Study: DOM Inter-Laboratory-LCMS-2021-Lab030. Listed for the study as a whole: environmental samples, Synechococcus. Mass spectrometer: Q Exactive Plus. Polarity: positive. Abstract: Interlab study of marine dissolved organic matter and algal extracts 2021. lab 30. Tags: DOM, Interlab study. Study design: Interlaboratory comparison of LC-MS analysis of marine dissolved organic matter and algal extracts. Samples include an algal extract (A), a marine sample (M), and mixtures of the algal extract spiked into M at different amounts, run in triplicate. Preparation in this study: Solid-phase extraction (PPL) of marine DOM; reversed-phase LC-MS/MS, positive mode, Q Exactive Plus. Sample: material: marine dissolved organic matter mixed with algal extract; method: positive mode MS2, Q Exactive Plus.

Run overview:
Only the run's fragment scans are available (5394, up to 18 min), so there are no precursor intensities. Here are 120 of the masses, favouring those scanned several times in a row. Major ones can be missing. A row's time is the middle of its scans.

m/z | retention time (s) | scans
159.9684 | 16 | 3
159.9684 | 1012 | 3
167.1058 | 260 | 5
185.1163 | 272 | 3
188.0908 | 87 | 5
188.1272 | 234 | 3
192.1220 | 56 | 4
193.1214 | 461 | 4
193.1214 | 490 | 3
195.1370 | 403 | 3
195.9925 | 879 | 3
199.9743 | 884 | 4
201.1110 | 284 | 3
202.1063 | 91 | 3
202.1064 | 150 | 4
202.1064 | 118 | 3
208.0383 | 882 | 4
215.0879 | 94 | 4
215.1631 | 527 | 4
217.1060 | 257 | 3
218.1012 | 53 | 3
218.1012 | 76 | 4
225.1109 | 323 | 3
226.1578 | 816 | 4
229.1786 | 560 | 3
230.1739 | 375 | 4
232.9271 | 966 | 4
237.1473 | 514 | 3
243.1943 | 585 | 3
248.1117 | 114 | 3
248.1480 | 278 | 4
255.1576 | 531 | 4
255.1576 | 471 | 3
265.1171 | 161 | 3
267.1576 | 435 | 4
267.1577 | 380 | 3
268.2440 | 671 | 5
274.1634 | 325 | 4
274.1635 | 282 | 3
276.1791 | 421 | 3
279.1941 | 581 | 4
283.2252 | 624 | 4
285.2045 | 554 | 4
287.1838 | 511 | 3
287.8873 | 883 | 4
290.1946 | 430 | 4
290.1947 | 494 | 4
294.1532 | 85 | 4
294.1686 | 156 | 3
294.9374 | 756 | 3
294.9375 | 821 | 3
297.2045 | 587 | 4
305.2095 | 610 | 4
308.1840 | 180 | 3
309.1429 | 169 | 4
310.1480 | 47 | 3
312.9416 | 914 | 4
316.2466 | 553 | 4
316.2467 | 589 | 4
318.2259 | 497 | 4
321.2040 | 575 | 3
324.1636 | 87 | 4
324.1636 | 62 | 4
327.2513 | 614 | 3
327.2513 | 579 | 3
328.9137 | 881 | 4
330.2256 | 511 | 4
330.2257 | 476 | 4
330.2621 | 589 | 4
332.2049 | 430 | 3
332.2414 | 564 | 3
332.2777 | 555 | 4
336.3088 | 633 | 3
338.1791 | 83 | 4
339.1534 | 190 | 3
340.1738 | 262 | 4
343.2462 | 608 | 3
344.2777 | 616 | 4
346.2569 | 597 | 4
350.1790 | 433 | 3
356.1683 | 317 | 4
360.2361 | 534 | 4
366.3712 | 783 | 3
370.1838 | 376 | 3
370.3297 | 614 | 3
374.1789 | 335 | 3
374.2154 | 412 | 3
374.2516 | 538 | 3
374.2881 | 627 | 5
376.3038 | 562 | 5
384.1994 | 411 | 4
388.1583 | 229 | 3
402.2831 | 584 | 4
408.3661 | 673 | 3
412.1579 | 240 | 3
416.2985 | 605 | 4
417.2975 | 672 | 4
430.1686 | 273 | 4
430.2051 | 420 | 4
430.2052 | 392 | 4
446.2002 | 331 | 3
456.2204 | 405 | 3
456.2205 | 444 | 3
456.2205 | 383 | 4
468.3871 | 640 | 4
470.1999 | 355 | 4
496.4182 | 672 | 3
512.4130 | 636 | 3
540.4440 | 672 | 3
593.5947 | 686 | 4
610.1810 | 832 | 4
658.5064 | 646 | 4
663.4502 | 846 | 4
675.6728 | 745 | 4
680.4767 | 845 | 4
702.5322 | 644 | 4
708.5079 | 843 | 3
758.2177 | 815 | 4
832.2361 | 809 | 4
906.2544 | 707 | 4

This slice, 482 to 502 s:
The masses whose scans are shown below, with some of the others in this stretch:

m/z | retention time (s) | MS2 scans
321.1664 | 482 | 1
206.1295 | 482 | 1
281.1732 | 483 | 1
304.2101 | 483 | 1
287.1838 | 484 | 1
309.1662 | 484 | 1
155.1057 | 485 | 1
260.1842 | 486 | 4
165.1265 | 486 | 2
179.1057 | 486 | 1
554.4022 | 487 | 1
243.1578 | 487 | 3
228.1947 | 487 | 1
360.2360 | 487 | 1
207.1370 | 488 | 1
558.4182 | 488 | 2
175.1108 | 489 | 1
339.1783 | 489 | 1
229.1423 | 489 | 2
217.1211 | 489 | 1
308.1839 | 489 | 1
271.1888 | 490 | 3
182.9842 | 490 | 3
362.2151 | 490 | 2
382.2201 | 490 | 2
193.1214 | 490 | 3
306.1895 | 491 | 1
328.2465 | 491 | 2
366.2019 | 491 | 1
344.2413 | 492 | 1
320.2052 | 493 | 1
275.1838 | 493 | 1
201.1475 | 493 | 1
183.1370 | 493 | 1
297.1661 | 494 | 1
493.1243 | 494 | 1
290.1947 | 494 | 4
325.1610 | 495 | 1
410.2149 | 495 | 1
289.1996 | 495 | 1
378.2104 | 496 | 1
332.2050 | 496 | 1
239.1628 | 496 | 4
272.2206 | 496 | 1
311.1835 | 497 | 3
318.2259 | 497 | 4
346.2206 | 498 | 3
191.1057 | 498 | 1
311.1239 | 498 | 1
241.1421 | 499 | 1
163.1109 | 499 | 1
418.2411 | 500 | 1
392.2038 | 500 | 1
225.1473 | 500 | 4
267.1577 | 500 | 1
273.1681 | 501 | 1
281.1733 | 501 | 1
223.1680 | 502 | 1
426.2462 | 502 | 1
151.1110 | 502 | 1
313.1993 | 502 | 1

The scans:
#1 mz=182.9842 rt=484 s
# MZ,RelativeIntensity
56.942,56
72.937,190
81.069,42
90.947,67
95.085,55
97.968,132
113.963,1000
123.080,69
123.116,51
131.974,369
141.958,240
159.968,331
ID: Likely inorganic or metal-containing ion. (p = 0.80)

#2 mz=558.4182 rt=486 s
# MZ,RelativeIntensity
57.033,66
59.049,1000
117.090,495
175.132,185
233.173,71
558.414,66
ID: C27H56O10, seen as [M+NH4]+; assigned to PPG (9), CC(O)COC(C)COC(C)COC(C)COC(C)COC(C)COC(C)COC(C)COC(C)CO. (p = 0.97).
Structure candidates for C27H56O10 [M+NH4]+, most likely first:
  PPG (9), CC(O)COC(C)COC(C)COC(C)COC(C)COC(C)COC(C)COC(C)COC(C)CO 0.97
  none of these 0.03
Peak assignments:
  m/z 57.033 C3H5O+
  m/z 59.049 C3H7O+
  m/z 117.090 C6H13O2+
  m/z 175.132 C9H19O3+
  m/z 233.173 C12H25O4+
  m/z 558.414 C27H60NO10+ (precursor)

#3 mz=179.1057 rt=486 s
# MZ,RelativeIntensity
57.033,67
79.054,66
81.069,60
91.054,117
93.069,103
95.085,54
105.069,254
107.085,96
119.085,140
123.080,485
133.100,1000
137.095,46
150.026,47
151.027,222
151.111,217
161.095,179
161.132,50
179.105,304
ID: Ion formula C11H15O2+; adduct and structure open. (p = 1.00).
Peak assignments:
  m/z 57.033 C3H5O+ (loss of C8H10O)
  m/z 79.054 C6H7+ (loss of C5H8O2)
  m/z 81.069 C6H9+ (loss of C5H6O2)
  m/z 91.054 C7H7+ (loss of C4H8O2)
  m/z 93.069 C7H9+ (loss of C4H6O2)
  m/z 95.085 C7H11+ (loss of C4H4O2)
  m/z 105.069 C8H9+ (loss of C3H6O2)
  m/z 107.085 C8H11+ (loss of C3H4O2)
  m/z 119.085 C9H11+ (loss of C2H4O2)
  m/z 123.080 C8H11O+ (loss of C3H4O)
  m/z 133.100 C10H13+ (loss of CH2O2)
  m/z 137.095 C9H13O+ (loss of C2H2O)
  m/z 151.111 C10H15O+ (loss of CO)
  m/z 161.095 C11H13O+ (loss of H2O)
  m/z 179.105 C11H15O2+ (precursor)

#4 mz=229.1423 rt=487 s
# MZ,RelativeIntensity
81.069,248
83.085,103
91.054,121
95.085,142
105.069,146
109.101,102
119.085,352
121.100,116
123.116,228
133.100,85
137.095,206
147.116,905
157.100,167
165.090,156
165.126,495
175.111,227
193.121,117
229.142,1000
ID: Ion formula C12H21O4+; adduct and structure open. (p = 1.00).
Peak assignments:
  m/z 81.069 C6H9+ (loss of C6H12O4)
  m/z 83.085 C6H11+ (loss of C6H10O4)
  m/z 91.054 C7H7+
  m/z 95.085 C7H11+ (loss of C5H10O4)
  m/z 105.069 C8H9+
  m/z 109.101 C8H13+ (loss of C4H8O4)
  m/z 119.085 C9H11+
  m/z 121.100 C9H13+ (loss of C3H8O4)
  m/z 123.116 C9H15+ (loss of C3H6O4)
  m/z 133.100 C10H13+
  m/z 137.095 C9H13O+ (loss of C3H8O3)
  m/z 147.116 C11H15+
  m/z 157.100 C12H13+
  m/z 165.090 C10H13O2+
  m/z 165.126 C11H17O+ (loss of CH2O2 + H2O)
  m/z 175.111 C12H15O+ (loss of 3 H2O)
  m/z 193.121 C12H17O2+ (loss of 2 H2O)
  m/z 229.142 C12H21O4+ (precursor)

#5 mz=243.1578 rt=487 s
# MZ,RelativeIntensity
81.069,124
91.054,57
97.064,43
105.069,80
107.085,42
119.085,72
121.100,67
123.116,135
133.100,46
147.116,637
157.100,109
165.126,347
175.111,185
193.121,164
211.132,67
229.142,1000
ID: Ion formula C13H23O4+; adduct and structure open. (p = 1.00).
Peak assignments:
  m/z 81.069 C6H9+ (loss of C7H14O4)
  m/z 91.054 C7H7+
  m/z 97.064 C6H9O+ (loss of C7H14O3)
  m/z 105.069 C8H9+
  m/z 107.085 C8H11+ (loss of C5H12O4)
  m/z 119.085 C9H11+
  m/z 121.100 C9H13+ (loss of C4H10O4)
  m/z 123.116 C9H15+ (loss of C4H8O4)
  m/z 133.100 C10H13+
  m/z 147.116 C11H15+
  m/z 157.100 C12H13+
  m/z 165.126 C11H17O+ (loss of C2H6O3)
  m/z 175.111 C12H15O+
  m/z 193.121 C12H17O2+
  m/z 211.132 C12H19O3+ (loss of CH4O)
  m/z 229.142 C12H21O4+ (loss of CH2)

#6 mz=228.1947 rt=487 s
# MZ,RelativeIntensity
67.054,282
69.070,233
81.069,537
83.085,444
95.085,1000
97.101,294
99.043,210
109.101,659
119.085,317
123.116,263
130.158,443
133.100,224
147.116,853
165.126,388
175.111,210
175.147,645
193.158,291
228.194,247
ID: Ion formula C13H26NO2+; adduct and structure open. (p = 1.00). Likely class: Fatty Acyls.
Peak assignments:
  m/z 67.054 C5H7+ (loss of C8H19NO2)
  m/z 69.070 C5H9+ (loss of C8H17NO2)
  m/z 81.069 C6H9+ (loss of C7H17NO2)
  m/z 83.085 C6H11+ (loss of C7H15NO2)
  m/z 95.085 C7H11+ (loss of C6H15NO2)
  m/z 97.101 C7H13+ (loss of C6H13NO2)
  m/z 99.043 C5H7O2+ (loss of C8H19N)
  m/z 109.101 C8H13+ (loss of C5H13NO2)
  m/z 119.085 C9H11+
  m/z 123.116 C9H15+ (loss of C4H11NO2)
  m/z 130.158 C8H20N+ (loss of C5H6O2)
  m/z 133.100 C10H13+
  m/z 147.116 C11H15+
  m/z 165.126 C11H17O+
  m/z 175.147 C13H19+ (loss of 2 H2O + NH3)
  m/z 193.158 C13H21O+ (loss of H2O + NH3)
  m/z 228.194 C13H26NO2+ (precursor)

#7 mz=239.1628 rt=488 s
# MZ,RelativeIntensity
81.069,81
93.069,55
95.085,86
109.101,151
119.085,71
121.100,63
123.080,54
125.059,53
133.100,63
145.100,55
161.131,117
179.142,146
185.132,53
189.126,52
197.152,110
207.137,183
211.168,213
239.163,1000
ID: Ion formula C14H23O3+; adduct and structure open. (p = 1.00).
Peak assignments:
  m/z 81.069 C6H9+ (loss of C8H14O3)
  m/z 93.069 C7H9+ (loss of C7H14O3)
  m/z 95.085 C7H11+ (loss of C7H12O3)
  m/z 109.101 C8H13+ (loss of C6H10O3)
  m/z 119.085 C9H11+ (loss of C5H12O3)
  m/z 121.100 C9H13+ (loss of C5H10O3)
  m/z 123.080 C8H11O+ (loss of C6H12O2)
  m/z 125.059 C7H9O2+ (loss of C7H14O)
  m/z 133.100 C10H13+ (loss of C4H10O3)
  m/z 145.100 C11H13+
  m/z 161.131 C12H17+ (loss of C2H6O3)
  m/z 179.142 C12H19O+ (loss of C2H4O2)
  m/z 185.132 C14H17+ (loss of 3 H2O)
  m/z 189.126 C13H17O+
  m/z 197.152 C12H21O2+ (loss of C2H2O)
  m/z 207.137 C13H19O2+ (loss of CH4O)
  m/z 211.168 C13H23O2+ (loss of CO)
  m/z 239.163 C14H23O3+ (precursor)

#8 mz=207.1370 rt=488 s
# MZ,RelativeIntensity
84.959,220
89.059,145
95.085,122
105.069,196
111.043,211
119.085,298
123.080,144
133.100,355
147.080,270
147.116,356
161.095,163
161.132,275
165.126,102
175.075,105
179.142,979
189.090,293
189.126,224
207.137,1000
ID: Ion formula C13H19O2+; adduct and structure open. (p = 1.00).
Peak assignments:
  m/z 95.085 C7H11+ (loss of C6H8O2)
  m/z 105.069 C8H9+ (loss of C5H10O2)
  m/z 111.043 C6H7O2+ (loss of C7H12)
  m/z 119.085 C9H11+ (loss of C4H8O2)
  m/z 123.080 C8H11O+ (loss of C5H8O)
  m/z 133.100 C10H13+ (loss of C3H6O2)
  m/z 147.080 C10H11O+ (loss of C3H8O)
  m/z 147.116 C11H15+ (loss of C2H4O2)
  m/z 161.095 C11H13O+ (loss of C2H6O)
  m/z 161.132 C12H17+ (loss of CH2O2)
  m/z 165.126 C11H17O+ (loss of C2H2O)
  m/z 179.142 C12H19O+ (loss of CO)
  m/z 189.126 C13H17O+ (loss of H2O)
  m/z 207.137 C13H19O2+ (precursor)

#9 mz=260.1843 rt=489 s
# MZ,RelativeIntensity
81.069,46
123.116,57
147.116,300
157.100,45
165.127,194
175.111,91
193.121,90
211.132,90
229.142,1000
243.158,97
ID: Ion formula C13H26NO4+; adduct and structure open. (p = 1.00).
Peak assignments:
  m/z 81.069 C6H9+ (loss of C7H17NO4)
  m/z 123.116 C9H15+ (loss of C4H11NO4)
  m/z 147.116 C11H15+
  m/z 157.100 C12H13+
  m/z 165.127 C11H17O+
  m/z 175.111 C12H15O+
  m/z 193.121 C12H17O2+
  m/z 211.132 C12H19O3+
  m/z 229.142 C12H21O4+ (loss of CH5N)
  m/z 243.158 C13H23O4+ (loss of NH3)

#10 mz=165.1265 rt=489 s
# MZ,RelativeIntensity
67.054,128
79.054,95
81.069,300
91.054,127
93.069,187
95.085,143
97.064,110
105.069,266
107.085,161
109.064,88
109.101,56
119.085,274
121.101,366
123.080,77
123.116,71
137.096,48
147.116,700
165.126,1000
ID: Ion formula C11H17O+; adduct and structure open. May be an in-source fragment. (p = 1.00).
Peak assignments:
  m/z 67.054 C5H7+ (loss of C6H10O)
  m/z 79.054 C6H7+ (loss of C5H10O)
  m/z 81.069 C6H9+ (loss of C5H8O)
  m/z 91.054 C7H7+ (loss of C4H10O)
  m/z 93.069 C7H9+ (loss of C4H8O)
  m/z 95.085 C7H11+ (loss of C4H6O)
  m/z 97.064 C6H9O+ (loss of C5H8)
  m/z 105.069 C8H9+ (loss of C3H8O)
  m/z 107.085 C8H11+ (loss of C3H6O)
  m/z 109.064 C7H9O+ (loss of C4H8)
  m/z 109.101 C8H13+ (loss of C3H4O)
  m/z 119.085 C9H11+ (loss of C2H6O)
  m/z 121.101 C9H13+ (loss of C2H4O)
  m/z 123.080 C8H11O+ (loss of C3H6)
  m/z 123.116 C9H15+ (loss of C2H2O)
  m/z 137.096 C9H13O+ (loss of C2H4)
  m/z 147.116 C11H15+ (loss of H2O)
  m/z 165.126 C11H17O+ (precursor)

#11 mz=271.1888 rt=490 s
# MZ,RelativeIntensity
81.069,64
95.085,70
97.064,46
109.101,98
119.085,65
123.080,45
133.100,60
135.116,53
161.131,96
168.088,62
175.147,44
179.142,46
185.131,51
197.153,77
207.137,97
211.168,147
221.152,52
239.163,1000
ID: Ion C15H27O4+, likely [M+H]+ of C15H26O4; structure open. (p = 0.94).
Peak assignments:
  m/z 81.069 C6H9+ (loss of C9H18O4)
  m/z 95.085 C7H11+ (loss of C8H16O4)
  m/z 97.064 C6H9O+ (loss of C9H18O3)
  m/z 109.101 C8H13+ (loss of C7H14O4)
  m/z 119.085 C9H11+
  m/z 123.080 C8H11O+ (loss of C7H16O3)
  m/z 133.100 C10H13+
  m/z 135.116 C10H15+ (loss of C5H12O4)
  m/z 161.131 C12H17+
  m/z 175.147 C13H19+
  m/z 179.142 C12H19O+ (loss of C3H8O3)
  m/z 185.131 C14H17+
  m/z 197.153 C12H21O2+ (loss of C3H6O2)
  m/z 207.137 C13H19O2+
  m/z 211.168 C13H23O2+ (loss of C2H4O2)
  m/z 221.152 C14H21O2+
  m/z 239.163 C14H23O3+ (loss of CH4O)

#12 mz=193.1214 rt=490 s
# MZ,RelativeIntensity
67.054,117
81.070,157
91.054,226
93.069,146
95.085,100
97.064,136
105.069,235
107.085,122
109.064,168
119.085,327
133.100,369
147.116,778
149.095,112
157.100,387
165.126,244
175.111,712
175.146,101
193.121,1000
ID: Ion formula C12H17O2+; adduct and structure open. (p = 1.00).
Peak assignments:
  m/z 67.054 C5H7+ (loss of C7H10O2)
  m/z 81.070 C6H9+ (loss of C6H8O2)
  m/z 91.054 C7H7+ (loss of C5H10O2)
  m/z 93.069 C7H9+ (loss of C5H8O2)
  m/z 95.085 C7H11+ (loss of C5H6O2)
  m/z 97.064 C6H9O+ (loss of C6H8O)
  m/z 105.069 C8H9+ (loss of C4H8O2)
  m/z 107.085 C8H11+ (loss of C4H6O2)
  m/z 109.064 C7H9O+ (loss of C5H8O)
  m/z 119.085 C9H11+ (loss of C3H6O2)
  m/z 133.100 C10H13+ (loss of C2H4O2)
  m/z 147.116 C11H15+ (loss of CH2O2)
  m/z 149.095 C10H13O+ (loss of C2H4O)
  m/z 157.100 C12H13+ (loss of 2 H2O)
  m/z 165.126 C11H17O+ (loss of CO)
  m/z 175.111 C12H15O+ (loss of H2O)
  m/z 193.121 C12H17O2+ (precursor)

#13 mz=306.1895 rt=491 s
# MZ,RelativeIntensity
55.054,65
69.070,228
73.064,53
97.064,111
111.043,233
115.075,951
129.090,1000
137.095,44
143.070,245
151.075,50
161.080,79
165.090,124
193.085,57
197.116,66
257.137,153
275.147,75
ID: Tentatively 6-O-(6-methoxy-6-oxohexyl) 1-O-methyl hexanedioate, COC(=O)CCCCCOC(=O)CCCCC(=O)OC or a related isomer (C14H24O6, [M+NH4]+). (p = 0.51).
Structure candidates for C14H24O6 [M+NH4]+, most likely first:
  6-O-(6-methoxy-6-oxohexyl) 1-O-methyl hexanedioate, COC(=O)CCCCCOC(=O)CCCCC(=O)OC 0.27
  none of these 0.73
Peak assignments:
  m/z 55.054 C4H7+
  m/z 69.070 C5H9+
  m/z 73.064 C4H9O+
  m/z 97.064 C6H9O+
  m/z 111.043 C6H7O2+
  m/z 115.075 C6H11O2+ (loss of C8H17NO4)
  m/z 129.090 C7H13O2+ (loss of C7H15NO4)
  m/z 137.095 C9H13O+
  m/z 143.070 C7H11O3+ (loss of C7H17NO3)
  m/z 151.075 C9H11O2+
  m/z 161.080 C7H13O4+ (loss of C7H15NO2)
  m/z 165.090 C10H13O2+
  m/z 193.085 C11H13O3+
  m/z 197.116 C11H17O3+
  m/z 257.137 C13H21O5+
  m/z 275.147 C13H23O6+ (loss of CH5N)

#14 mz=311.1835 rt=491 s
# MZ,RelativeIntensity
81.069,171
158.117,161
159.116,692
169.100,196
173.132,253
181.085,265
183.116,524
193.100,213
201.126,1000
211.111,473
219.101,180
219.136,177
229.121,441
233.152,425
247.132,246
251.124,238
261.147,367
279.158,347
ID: Ion formula C17H27O5+; adduct and structure open. (p = 1.00).
Peak assignments:
  m/z 81.069 C6H9+
  m/z 159.116 C12H15+ (loss of C5H12O5)
  m/z 169.100 C13H13+
  m/z 173.132 C13H17+ (loss of C4H10O5)
  m/z 181.085 C10H13O3+ (loss of C7H14O2)
  m/z 183.116 C14H15+
  m/z 193.100 C15H13+
  m/z 201.126 C14H17O+
  m/z 211.111 C15H15O+
  m/z 219.136 C14H19O2+ (loss of C3H8O3)
  m/z 229.121 C15H17O2+
  m/z 233.152 C15H21O2+ (loss of C2H6O3)
  m/z 247.132 C15H19O3+
  m/z 261.147 C16H21O3+
  m/z 279.158 C16H23O4+ (loss of CH4O)

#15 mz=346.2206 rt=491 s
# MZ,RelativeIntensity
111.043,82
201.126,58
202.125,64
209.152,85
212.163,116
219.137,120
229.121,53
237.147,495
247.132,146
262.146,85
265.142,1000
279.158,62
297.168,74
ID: Ion C17H32NO6+, likely [M+NH4]+ of C17H28O6; structure open. (p = 0.98).
Peak assignments:
  m/z 111.043 C6H7O2+
  m/z 201.126 C14H17O+
  m/z 209.152 C13H21O2+ (loss of C4H11NO4)
  m/z 212.163 C12H22NO2+ (loss of C5H10O4)
  m/z 219.137 C14H19O2+
  m/z 229.121 C15H17O2+
  m/z 237.147 C14H21O3+
  m/z 247.132 C15H19O3+
  m/z 265.142 C15H21O4+
  m/z 279.158 C16H23O4+
  m/z 297.168 C16H25O5+

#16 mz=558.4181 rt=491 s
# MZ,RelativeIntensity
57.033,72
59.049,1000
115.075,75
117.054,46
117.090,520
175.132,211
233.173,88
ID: Likely PPG (9), CC(O)COC(C)COC(C)COC(C)COC(C)COC(C)COC(C)COC(C)COC(C)CO (C27H56O10, [M+NH4]+). (p = 0.89).
Structure candidates for C27H56O10 [M+NH4]+, most likely first:
  PPG (9), CC(O)COC(C)COC(C)COC(C)COC(C)COC(C)COC(C)COC(C)COC(C)CO 0.89
  none of these 0.11
Peak assignments:
  m/z 57.033 C3H5O+
  m/z 59.049 C3H7O+
  m/z 115.075 C6H11O2+
  m/z 117.054 C5H9O3+
  m/z 117.090 C6H13O2+
  m/z 175.132 C9H19O3+
  m/z 233.173 C12H25O4+

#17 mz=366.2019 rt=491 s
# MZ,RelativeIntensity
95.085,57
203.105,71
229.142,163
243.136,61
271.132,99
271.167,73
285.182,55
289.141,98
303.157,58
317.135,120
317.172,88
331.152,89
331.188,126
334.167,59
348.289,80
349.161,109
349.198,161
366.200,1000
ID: Tentative composition C18H33KNO4+. Another ion of the same compound would help confirm this.

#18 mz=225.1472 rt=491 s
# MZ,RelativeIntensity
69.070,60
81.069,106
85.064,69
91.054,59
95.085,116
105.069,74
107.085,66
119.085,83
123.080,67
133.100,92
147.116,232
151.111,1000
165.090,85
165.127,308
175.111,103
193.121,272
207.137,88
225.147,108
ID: Ion formula C13H21O3+; adduct and structure open. (p = 1.00).
Peak assignments:
  m/z 69.070 C5H9+ (loss of C8H12O3)
  m/z 81.069 C6H9+ (loss of C7H12O3)
  m/z 85.064 C5H9O+ (loss of C8H12O2)
  m/z 91.054 C7H7+ (loss of C6H14O3)
  m/z 95.085 C7H11+ (loss of C6H10O3)
  m/z 105.069 C8H9+ (loss of C5H12O3)
  m/z 107.085 C8H11+ (loss of C5H10O3)
  m/z 119.085 C9H11+ (loss of C4H10O3)
  m/z 123.080 C8H11O+ (loss of C5H10O2)
  m/z 133.100 C10H13+ (loss of C3H8O3)
  m/z 147.116 C11H15+ (loss of C2H6O3)
  m/z 151.111 C10H15O+ (loss of C3H6O2)
  m/z 165.090 C10H13O2+ (loss of C3H8O)
  m/z 165.127 C11H17O+ (loss of C2H4O2)
  m/z 175.111 C12H15O+
  m/z 193.121 C12H17O2+ (loss of CH4O)
  m/z 207.137 C13H19O2+ (loss of H2O)
  m/z 225.147 C13H21O3+ (precursor)

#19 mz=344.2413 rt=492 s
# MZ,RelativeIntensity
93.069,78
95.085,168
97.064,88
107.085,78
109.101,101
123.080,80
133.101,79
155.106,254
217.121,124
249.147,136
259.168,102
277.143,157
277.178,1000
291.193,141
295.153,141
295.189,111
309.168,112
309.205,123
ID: Ion C18H34NO5+, likely [M+NH4]+ of C18H30O5; structure open. (p = 0.99).
Peak assignments:
  m/z 93.069 C7H9+
  m/z 95.085 C7H11+
  m/z 97.064 C6H9O+
  m/z 107.085 C8H11+
  m/z 109.101 C8H13+
  m/z 123.080 C8H11O+
  m/z 133.101 C10H13+
  m/z 155.106 C9H15O2+ (loss of C9H19NO3)
  m/z 249.147 C15H21O3+
  m/z 259.168 C17H23O2+
  m/z 277.178 C17H25O3+
  m/z 291.193 C18H27O3+ (loss of 2 H2O + NH3)
  m/z 295.189 C17H27O4+
  m/z 309.205 C18H29O4+ (loss of H2O + NH3)

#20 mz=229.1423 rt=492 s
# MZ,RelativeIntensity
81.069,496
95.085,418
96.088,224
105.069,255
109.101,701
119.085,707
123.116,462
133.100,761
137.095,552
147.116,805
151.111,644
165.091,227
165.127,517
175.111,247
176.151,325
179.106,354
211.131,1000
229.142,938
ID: Ion formula C12H21O4+; adduct and structure open. (p = 1.00).
Peak assignments:
  m/z 81.069 C6H9+ (loss of C6H12O4)
  m/z 95.085 C7H11+ (loss of C5H10O4)
  m/z 105.069 C8H9+
  m/z 109.101 C8H13+ (loss of C4H8O4)
  m/z 119.085 C9H11+
  m/z 123.116 C9H15+ (loss of C3H6O4)
  m/z 133.100 C10H13+
  m/z 137.095 C9H13O+ (loss of C3H8O3)
  m/z 147.116 C11H15+
  m/z 151.111 C10H15O+ (loss of C2H6O3)
  m/z 165.091 C10H13O2+
  m/z 165.127 C11H17O+ (loss of CH2O2 + H2O)
  m/z 175.111 C12H15O+ (loss of 3 H2O)
  m/z 179.106 C11H15O2+
  m/z 211.131 C12H19O3+ (loss of H2O)
  m/z 229.142 C12H21O4+ (precursor)

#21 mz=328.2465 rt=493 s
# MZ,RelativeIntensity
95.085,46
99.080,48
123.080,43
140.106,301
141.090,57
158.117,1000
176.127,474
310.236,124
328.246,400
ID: Level 3: C18H33NO4 | [M+H]+ | CC(C)CC1NC(=O)CCCCCCCC(C)OC(=O)CC1O or isomer.
Peak assignments:
  m/z 123.080 C8H11O+
  m/z 140.106 C8H14NO+ (loss of C10H20O3)
  m/z 158.117 C8H16NO2+ (loss of C10H18O2)
  m/z 176.127 C8H18NO3+ (loss of C10H16O)
  m/z 310.236 C18H32NO3+ (loss of H2O)
  m/z 328.246 C18H34NO4+ (precursor)

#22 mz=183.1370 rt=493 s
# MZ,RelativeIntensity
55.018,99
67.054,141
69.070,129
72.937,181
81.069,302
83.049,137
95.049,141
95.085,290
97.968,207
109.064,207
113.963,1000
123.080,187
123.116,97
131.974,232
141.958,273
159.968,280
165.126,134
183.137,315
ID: Ion C11H19O2+, likely [M+H]+ of C11H18O2; structure open. Much of the strong signal is not assigned to this ion.

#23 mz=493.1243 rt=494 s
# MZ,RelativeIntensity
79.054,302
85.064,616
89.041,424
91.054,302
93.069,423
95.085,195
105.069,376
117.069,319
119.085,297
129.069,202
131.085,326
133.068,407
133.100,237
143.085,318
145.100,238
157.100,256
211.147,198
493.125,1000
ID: Low-mass fragments fit 157.100 C12H13+, 145.100 C11H13+, 143.085 C11H11+, 133.100 C10H13+, 131.085 C10H11+, 129.069 C10H9+, 119.085 C9H11+, 117.069 C9H9+, 105.069 C8H9+, 95.085 C7H11+, 93.069 C7H9+, 91.054 C7H7+, 85.064 C5H9O+, 79.054 C6H7+. Possible markers: 91.054 (benzyl or tropylium). Candidate ion formulas, none certain: C22H25N2O9S+, score 0.12. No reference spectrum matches.

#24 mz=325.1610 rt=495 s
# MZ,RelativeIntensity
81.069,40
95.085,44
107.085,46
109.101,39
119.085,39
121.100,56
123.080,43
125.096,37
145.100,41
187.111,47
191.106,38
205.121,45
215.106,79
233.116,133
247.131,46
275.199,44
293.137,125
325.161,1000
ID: Ion C15H26NaO6+, likely [M+Na]+ of C15H26O6; structure open. Another ion of the same compound would help confirm this. (p = 0.86).
Peak assignments:
  m/z 81.069 C6H9+
  m/z 95.085 C7H11+
  m/z 107.085 C8H11+
  m/z 109.101 C8H13+
  m/z 119.085 C9H11+
  m/z 121.100 C9H13+
  m/z 123.080 C8H11O+
  m/z 125.096 C8H13O+
  m/z 145.100 C11H13+
  m/z 187.111 C13H15O+
  m/z 191.106 C12H15O2+
  m/z 205.121 C13H17O2+
  m/z 215.106 C14H15O2+
  m/z 233.116 C14H17O3+
  m/z 247.131 C15H19O3+
  m/z 325.161 C15H26NaO6+ (precursor)

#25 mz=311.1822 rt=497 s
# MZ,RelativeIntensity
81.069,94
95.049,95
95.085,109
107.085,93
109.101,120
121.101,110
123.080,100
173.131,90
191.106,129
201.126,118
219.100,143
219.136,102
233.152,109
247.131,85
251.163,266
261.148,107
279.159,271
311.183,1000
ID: Ion C17H27O5+, likely [M+H]+ of C17H26O5; structure open. (p = 0.85).
Peak assignments:
  m/z 81.069 C6H9+
  m/z 95.049 C6H7O+
  m/z 95.085 C7H11+
  m/z 107.085 C8H11+
  m/z 109.101 C8H13+
  m/z 121.101 C9H13+ (loss of C8H14O5)
  m/z 123.080 C8H11O+ (loss of C9H16O4)
  m/z 173.131 C13H17+ (loss of C4H10O5)
  m/z 191.106 C12H15O2+ (loss of C5H12O3)
  m/z 201.126 C14H17O+
  m/z 219.136 C14H19O2+ (loss of C3H8O3)
  m/z 233.152 C15H21O2+ (loss of C2H6O3)
  m/z 247.131 C15H19O3+
  m/z 251.163 C15H23O3+ (loss of C2H4O2)
  m/z 311.183 C17H27O5+ (precursor)

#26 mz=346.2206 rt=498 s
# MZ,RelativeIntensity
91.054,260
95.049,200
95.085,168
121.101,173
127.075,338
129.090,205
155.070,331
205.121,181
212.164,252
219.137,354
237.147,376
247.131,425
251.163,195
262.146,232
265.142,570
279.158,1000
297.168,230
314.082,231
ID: Tentative composition C17H32NO6+. (p = 0.78).
Peak assignments:
  m/z 91.054 C7H7+
  m/z 95.049 C6H7O+
  m/z 95.085 C7H11+
  m/z 121.101 C9H13+
  m/z 127.075 C7H11O2+
  m/z 129.090 C7H13O2+
  m/z 155.070 C8H11O3+ (loss of C9H21NO3)
  m/z 212.164 C12H22NO2+ (loss of C5H10O4)
  m/z 219.137 C14H19O2+
  m/z 237.147 C14H21O3+
  m/z 247.131 C15H19O3+
  m/z 251.163 C15H23O3+
  m/z 265.142 C15H21O4+
  m/z 279.158 C16H23O4+
  m/z 297.168 C16H25O5+

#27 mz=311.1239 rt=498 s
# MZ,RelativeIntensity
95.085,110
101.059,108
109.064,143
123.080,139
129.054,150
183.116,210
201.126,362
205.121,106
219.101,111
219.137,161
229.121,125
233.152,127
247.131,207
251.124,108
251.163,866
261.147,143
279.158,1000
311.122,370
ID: Ion formula C14H24KO5+; adduct and structure open. Another ion of the same compound would help confirm this.

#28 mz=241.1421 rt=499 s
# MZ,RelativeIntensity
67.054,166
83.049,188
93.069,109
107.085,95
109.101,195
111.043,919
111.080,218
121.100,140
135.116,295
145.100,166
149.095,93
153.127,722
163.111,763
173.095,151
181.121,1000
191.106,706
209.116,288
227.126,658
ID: Ion C13H21O4+, likely [M+H]+ of C13H20O4; structure open. (p = 0.72).
Structure candidates for C13H20O4 [M+H]+, most likely first:
  methyl 7-(3-hydroxy-5-oxocyclopenten-1-yl)heptanoate, COC(=O)CCCCCCC1=CC(O)CC1=O 0.09
  methyl 7-(2,5-dioxocyclopentyl)heptanoate, COC(=O)CCCCCCC1C(=O)CCC1=O 0.09
  methyl 7-(2-methyl-5-oxo-2H-furan-4-yl)heptanoate, COC(=O)CCCCCCC1=CC(C)OC1=O 0.04
  methyl 7-(4-hydroxy-5-oxocyclopenten-1-yl)heptanoate, COC(=O)CCCCCCC1=CCC(O)C1=O 0.04
  none of these 0.74
Peak assignments:
  m/z 67.054 C5H7+ (loss of C8H14O4)
  m/z 83.049 C5H7O+ (loss of C8H14O3)
  m/z 93.069 C7H9+ (loss of C6H12O4)
  m/z 107.085 C8H11+ (loss of C5H10O4)
  m/z 109.101 C8H13+ (loss of C5H8O4)
  m/z 111.043 C6H7O2+ (loss of C7H14O2)
  m/z 111.080 C7H11O+ (loss of C6H10O3)
  m/z 121.100 C9H13+ (loss of C4H8O4)
  m/z 135.116 C10H15+ (loss of C3H6O4)
  m/z 145.100 C11H13+
  m/z 149.095 C10H13O+ (loss of C3H8O3)
  m/z 153.127 C10H17O+ (loss of C3H4O3)
  m/z 163.111 C11H15O+ (loss of C2H6O3)
  m/z 173.095 C12H13O+
  m/z 181.121 C11H17O2+ (loss of C2H4O2)
  m/z 191.106 C12H15O2+
  m/z 209.116 C12H17O3+ (loss of CH4O)
  m/z 227.126 C12H19O4+ (loss of CH2)

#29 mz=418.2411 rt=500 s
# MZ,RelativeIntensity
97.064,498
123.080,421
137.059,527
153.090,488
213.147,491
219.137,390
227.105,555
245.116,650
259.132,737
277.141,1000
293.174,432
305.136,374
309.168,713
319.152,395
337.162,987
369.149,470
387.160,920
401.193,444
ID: Ion C20H36NO8+, likely [M+NH4]+ of C20H32O8; structure open. (p = 0.72).
Peak assignments:
  m/z 97.064 C6H9O+
  m/z 123.080 C8H11O+
  m/z 137.059 C8H9O2+
  m/z 153.090 C9H13O2+
  m/z 213.147 C12H21O3+
  m/z 219.137 C14H19O2+
  m/z 227.105 C15H15O2+
  m/z 293.174 C17H25O4+
  m/z 305.136 C17H21O5+
  m/z 309.168 C17H25O5+
  m/z 319.152 C18H23O5+
  m/z 337.162 C18H25O6+

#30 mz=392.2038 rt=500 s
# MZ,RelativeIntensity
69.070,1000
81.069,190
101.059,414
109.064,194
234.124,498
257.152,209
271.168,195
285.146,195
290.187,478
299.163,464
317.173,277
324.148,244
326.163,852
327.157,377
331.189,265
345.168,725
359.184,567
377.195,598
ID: Reads as calcium adduct ion (CaC15H37O7Na+). (p = 0.54)

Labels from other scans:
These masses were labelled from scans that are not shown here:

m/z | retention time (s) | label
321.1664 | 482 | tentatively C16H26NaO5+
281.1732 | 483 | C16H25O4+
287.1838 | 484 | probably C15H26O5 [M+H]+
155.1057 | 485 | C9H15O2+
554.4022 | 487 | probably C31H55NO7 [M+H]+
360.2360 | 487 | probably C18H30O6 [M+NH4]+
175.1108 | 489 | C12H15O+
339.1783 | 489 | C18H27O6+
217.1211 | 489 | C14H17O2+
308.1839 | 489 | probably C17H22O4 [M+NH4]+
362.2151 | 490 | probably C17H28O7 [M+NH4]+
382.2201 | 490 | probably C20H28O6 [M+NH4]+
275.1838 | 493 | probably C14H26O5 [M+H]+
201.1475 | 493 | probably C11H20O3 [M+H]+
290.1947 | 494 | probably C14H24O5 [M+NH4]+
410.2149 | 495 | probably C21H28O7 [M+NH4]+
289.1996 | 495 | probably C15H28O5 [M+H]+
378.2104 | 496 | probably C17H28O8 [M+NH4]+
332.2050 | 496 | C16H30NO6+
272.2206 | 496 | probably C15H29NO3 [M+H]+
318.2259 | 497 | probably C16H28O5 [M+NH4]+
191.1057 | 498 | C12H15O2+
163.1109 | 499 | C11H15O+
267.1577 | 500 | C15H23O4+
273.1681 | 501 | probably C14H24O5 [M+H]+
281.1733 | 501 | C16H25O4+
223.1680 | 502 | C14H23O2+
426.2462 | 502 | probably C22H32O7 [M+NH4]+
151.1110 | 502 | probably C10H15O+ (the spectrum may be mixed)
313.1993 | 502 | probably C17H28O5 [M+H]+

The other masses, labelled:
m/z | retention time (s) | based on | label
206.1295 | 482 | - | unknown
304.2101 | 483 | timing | probably [M+NH4]+ of the molecule that gives 287.1838 (C15H26O5)
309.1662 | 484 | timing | probably [M+Na]+ of the molecule that gives 287.1838 (C15H26O5)
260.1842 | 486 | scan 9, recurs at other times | C13H26NO4+ (perhaps background, or a peak's tail)
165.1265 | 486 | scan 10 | C11H17O+
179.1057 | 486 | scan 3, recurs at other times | C11H15O2+ (perhaps background, or a peak's tail)
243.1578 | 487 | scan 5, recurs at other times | C13H23O4+ (perhaps background, or a peak's tail)
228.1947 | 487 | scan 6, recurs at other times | C13H26NO2+ (perhaps background, or a peak's tail)
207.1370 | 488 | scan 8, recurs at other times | C13H19O2+ (perhaps background, or a peak's tail)
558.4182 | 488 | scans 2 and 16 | PPG (9), C27H56O10 [M+NH4]+, usually a lab contaminant
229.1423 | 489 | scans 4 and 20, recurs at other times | C12H21O4+ (perhaps background, or a peak's tail)
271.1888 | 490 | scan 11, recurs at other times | probably C15H26O4 [M+H]+ (perhaps background, or a peak's tail)
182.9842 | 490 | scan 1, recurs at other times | probably an inorganic or metal-containing ion (perhaps background, or a peak's tail)
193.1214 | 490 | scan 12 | C12H17O2+
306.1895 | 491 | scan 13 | tentatively 6-O-(6-methoxy-6-oxohexyl) 1-O-methyl hexanedioate or an isomer, C14H24O6 [M+NH4]+, usually a lab contaminant
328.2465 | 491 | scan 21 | tentatively CC(C)CC1NC(=O)CCCCCCCC(C)OC(=O)CC1O or an isomer, C18H33NO4 [M+H]+
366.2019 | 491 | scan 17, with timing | probably [M+K]+ of the molecule that gives 328.2465 (tentatively CC(C)CC1NC(=O)CCCCCCCC(C)OC(=O)CC1O or an isomer)
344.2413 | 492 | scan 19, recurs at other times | probably C18H30O5 [M+NH4]+ (perhaps background, or a peak's tail)
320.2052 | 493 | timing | probably [M+NH4]+ of the molecule that gives 325.1610 (C15H26O6)
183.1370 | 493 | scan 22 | probably C11H18O2 [M+H]+ (the spectrum may be mixed)
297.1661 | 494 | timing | probably [M+Na]+ of the molecule that gives 275.1838 (C14H26O5)
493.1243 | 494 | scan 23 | unknown
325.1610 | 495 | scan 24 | probably C15H26O6 [M+Na]+
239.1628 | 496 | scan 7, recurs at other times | C14H23O3+ (perhaps background, or a peak's tail)
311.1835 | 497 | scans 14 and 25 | probably C17H26O5 [M+H]+
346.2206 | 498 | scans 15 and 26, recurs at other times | probably C17H28O6 [M+NH4]+ (perhaps background, or a peak's tail)
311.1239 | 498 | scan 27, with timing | probably [M+K]+ of the molecule that gives 273.1681 (C14H24O5)
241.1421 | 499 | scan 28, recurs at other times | probably C13H20O4 [M+H]+ (perhaps background, or a peak's tail)
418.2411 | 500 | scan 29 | probably C20H32O8 [M+NH4]+
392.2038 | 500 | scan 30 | probably a calcium adduct ion
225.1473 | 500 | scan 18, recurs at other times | C13H21O3+ (perhaps background, or a peak's tail)

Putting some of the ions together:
- At 484 s, 3 masses probably come from one molecule, C15H26O5: 287.1838 [M+H]+, 309.1662 [M+Na]+ and 304.2101 [M+NH4]+.
- At 491 s, 2 masses probably come from one molecule, tentatively CC(C)CC1NC(=O)CCCCCCCC(C)OC(=O)CC1O or an isomer (C18H33NO4): 328.2465 [M+H]+ and 366.2019 [M+K]+.
- At 493 s, 2 masses probably come from one molecule, C14H26O5: 275.1838 [M+H]+ and 297.1661 [M+Na]+.
- At 495 s, 2 masses probably come from one molecule, C15H26O6: 325.1610 [M+Na]+ and 320.2052 [M+NH4]+.
- At 501 s, 2 masses probably come from one molecule, C14H24O5: 273.1681 [M+H]+ and 311.1239 [M+K]+.